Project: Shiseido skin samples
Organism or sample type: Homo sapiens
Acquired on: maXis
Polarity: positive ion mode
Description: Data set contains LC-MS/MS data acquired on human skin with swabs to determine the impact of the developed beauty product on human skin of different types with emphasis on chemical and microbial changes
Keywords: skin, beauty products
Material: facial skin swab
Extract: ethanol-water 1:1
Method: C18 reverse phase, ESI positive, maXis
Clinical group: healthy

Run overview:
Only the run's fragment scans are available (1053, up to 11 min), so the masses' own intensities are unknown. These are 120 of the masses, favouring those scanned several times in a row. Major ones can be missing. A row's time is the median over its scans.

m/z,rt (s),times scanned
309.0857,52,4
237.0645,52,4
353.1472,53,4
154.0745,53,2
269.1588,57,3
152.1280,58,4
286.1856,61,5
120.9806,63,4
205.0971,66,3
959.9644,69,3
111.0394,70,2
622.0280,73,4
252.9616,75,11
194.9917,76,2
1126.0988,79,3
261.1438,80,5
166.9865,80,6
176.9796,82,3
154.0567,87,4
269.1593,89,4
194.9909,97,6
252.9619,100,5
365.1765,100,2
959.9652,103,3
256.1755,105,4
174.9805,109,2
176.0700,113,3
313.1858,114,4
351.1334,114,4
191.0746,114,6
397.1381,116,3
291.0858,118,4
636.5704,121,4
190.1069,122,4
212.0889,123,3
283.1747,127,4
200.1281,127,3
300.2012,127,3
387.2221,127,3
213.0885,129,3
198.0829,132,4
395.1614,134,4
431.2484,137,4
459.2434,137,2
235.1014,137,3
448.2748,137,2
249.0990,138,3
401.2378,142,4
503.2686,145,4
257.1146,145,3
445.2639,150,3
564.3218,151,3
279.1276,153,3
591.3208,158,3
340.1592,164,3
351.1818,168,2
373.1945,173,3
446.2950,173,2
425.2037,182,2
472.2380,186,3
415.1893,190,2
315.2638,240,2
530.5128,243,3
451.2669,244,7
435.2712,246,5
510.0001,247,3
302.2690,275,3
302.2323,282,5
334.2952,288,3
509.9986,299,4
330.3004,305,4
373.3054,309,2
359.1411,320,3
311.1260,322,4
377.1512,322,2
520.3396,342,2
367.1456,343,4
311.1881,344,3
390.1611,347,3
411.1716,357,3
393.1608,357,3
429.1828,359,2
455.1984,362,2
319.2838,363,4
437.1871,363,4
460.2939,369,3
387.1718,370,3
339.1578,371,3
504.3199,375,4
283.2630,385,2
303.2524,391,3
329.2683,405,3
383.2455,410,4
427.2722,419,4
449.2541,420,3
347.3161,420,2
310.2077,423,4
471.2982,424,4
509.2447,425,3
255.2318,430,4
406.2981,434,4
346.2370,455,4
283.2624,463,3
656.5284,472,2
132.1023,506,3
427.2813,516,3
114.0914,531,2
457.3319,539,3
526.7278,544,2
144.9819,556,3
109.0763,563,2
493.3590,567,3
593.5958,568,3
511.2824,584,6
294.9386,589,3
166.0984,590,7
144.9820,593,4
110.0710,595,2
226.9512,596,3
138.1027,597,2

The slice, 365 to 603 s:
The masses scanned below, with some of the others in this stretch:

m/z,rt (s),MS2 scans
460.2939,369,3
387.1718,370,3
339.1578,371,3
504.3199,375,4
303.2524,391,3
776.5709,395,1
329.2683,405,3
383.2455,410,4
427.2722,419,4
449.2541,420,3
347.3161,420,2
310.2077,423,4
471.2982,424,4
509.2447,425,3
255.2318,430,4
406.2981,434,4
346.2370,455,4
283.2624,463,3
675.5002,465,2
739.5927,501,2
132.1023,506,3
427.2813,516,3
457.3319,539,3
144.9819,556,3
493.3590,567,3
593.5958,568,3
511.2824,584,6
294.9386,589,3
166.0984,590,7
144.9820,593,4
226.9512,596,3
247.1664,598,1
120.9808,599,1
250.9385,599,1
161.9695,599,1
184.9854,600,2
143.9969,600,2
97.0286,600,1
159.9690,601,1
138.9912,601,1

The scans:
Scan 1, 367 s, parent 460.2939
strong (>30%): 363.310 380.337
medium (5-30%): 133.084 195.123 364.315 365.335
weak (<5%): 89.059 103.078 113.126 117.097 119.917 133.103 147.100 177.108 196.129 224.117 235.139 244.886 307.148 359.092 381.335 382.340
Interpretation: [M+NH4]+ of C20H42O8S; a weak lead is CCCCCCCCCCCCOCCOCCOCCOCCOS(=O)(=O)O or something close to it. Another ion of the same compound would help confirm this. Estimated probability 0.52.
Fragment ions: 195.123 = C8H19O5+; 363.310 = C20H43O5+

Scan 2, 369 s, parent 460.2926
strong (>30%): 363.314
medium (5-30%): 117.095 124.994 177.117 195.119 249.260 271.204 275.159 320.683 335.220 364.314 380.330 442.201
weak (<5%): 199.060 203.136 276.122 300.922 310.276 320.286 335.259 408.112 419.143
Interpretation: [M+NH4]+ of C20H42O8S; a weak lead is CCCCCCCCCCCCOCCOCCOCCOCCOS(=O)(=O)O or something close to it. Estimated probability 0.53. Class: Organic sulfuric acids and derivatives. A better scan would help confirm this.
Fragment ions: 249.260 = C18H33+; 310.276 = C19H36NO2+; 363.314 = C20H43O5+

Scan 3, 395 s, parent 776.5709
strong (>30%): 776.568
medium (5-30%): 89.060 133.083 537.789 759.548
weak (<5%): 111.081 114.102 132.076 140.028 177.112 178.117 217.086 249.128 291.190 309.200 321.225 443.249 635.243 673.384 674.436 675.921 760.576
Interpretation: Losses from the precursor: NH3 to 759.548. Small ions: 89.060 C4H9O2+. Often a marker: 89.060 (polyethylene glycol unit); isomers are possible.

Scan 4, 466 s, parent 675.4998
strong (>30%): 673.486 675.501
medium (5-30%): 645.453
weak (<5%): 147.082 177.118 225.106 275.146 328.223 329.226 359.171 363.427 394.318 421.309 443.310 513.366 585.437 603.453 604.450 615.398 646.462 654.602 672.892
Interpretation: Candidate ion formulas, none certain: C37H72O8P+ 0.16.

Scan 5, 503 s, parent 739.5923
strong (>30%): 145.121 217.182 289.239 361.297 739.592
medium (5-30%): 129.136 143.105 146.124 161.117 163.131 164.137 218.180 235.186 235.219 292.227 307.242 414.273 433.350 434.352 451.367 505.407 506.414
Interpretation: Small ions: 163.131 C8H19O3+.

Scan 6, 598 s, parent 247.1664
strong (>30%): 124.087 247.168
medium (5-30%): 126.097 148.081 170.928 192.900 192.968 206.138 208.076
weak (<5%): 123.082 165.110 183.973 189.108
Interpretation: Tentative composition C12H19N6+. A better scan would help confirm this. Estimated probability 0.87.
Fragment ions: 124.087 = C6H10N3+; 206.138 = C10H16N5+; 247.168 = precursor

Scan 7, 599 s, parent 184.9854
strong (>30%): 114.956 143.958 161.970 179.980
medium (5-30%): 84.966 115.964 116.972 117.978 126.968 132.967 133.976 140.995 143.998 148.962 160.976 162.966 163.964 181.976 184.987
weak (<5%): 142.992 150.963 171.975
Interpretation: Likely inorganic or metal-containing ion. Estimated probability 0.80.

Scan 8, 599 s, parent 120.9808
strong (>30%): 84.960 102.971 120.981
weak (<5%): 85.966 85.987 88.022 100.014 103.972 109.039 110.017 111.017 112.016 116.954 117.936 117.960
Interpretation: Losses from the precursor: H2O to 102.971, 2 H2O to 84.960.

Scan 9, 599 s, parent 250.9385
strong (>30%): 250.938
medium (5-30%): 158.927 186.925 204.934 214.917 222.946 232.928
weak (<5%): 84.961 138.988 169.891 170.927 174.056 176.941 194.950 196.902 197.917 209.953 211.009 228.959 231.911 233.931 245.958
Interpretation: Likely inorganic or metal-containing ion. Estimated probability 0.80.

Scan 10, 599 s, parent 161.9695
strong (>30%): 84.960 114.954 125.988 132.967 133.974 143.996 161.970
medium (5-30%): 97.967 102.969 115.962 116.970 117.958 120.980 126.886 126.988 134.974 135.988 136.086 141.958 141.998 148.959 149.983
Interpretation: Likely inorganic or metal-containing ion. Estimated probability 0.80.

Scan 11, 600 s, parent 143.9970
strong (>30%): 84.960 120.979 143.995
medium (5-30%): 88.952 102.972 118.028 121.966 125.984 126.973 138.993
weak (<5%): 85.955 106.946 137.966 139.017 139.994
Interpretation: Reads as calcium adduct ion (CaC4H5N2Na+). Estimated probability 0.80.

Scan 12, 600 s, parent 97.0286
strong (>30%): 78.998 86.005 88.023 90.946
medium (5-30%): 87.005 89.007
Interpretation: Tentative composition C5H5O2+. A better scan would help confirm this.

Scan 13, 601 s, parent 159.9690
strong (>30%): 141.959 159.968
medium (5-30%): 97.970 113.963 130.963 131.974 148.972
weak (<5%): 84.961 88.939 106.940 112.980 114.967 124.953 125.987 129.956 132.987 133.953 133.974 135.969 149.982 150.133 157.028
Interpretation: Likely inorganic or metal-containing ion. Estimated probability 0.80.

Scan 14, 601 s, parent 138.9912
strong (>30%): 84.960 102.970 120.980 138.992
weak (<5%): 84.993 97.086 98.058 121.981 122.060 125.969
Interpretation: Reads as calcium adduct ion (CaCH7O5+). Estimated probability 0.79.

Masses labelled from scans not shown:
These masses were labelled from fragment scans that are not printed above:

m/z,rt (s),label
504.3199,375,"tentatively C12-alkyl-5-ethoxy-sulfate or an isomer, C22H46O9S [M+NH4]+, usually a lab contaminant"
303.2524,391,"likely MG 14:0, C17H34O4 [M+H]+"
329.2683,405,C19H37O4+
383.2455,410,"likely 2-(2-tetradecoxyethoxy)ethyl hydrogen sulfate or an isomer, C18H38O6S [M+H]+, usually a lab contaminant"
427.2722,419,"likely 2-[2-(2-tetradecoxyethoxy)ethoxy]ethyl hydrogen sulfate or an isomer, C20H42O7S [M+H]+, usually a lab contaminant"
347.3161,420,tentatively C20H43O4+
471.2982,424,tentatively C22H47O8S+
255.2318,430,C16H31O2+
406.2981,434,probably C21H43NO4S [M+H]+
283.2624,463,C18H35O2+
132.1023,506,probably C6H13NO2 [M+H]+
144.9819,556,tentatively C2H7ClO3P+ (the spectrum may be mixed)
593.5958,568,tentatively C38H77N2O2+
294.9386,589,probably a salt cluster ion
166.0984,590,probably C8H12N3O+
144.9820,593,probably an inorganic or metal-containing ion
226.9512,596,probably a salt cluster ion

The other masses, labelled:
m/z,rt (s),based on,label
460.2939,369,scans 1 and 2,"tentatively CCCCCCCCCCCCOCCOCCOCCOCCOS(=O)(=O)O or an isomer, C20H42O8S [M+NH4]+, usually a lab contaminant"
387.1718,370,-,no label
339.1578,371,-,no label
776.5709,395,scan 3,no label
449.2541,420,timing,"probably [M+Na]+ of the molecule that gives 427.2722 (C20H42O7S), usually a lab contaminant"
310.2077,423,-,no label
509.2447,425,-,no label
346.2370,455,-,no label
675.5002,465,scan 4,no label
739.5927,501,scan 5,no label
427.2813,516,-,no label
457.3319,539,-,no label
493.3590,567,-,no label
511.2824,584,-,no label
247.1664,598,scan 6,tentatively C12H19N6+
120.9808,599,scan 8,no label
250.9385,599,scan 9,probably an inorganic or metal-containing ion
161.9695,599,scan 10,probably an inorganic or metal-containing ion
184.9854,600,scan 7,probably an inorganic or metal-containing ion
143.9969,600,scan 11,probably a calcium adduct ion
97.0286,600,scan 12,tentatively C5H5O2+
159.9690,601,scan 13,probably an inorganic or metal-containing ion
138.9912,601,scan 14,probably a calcium adduct ion

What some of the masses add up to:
- At 419 s, 2 masses probably come from one molecule, likely 2-[2-(2-tetradecoxyethoxy)ethoxy]ethyl hydrogen sulfate or an isomer (C20H42O7S), usually a lab contaminant: 427.2722 [M+H]+ and 449.2541 [M+Na]+.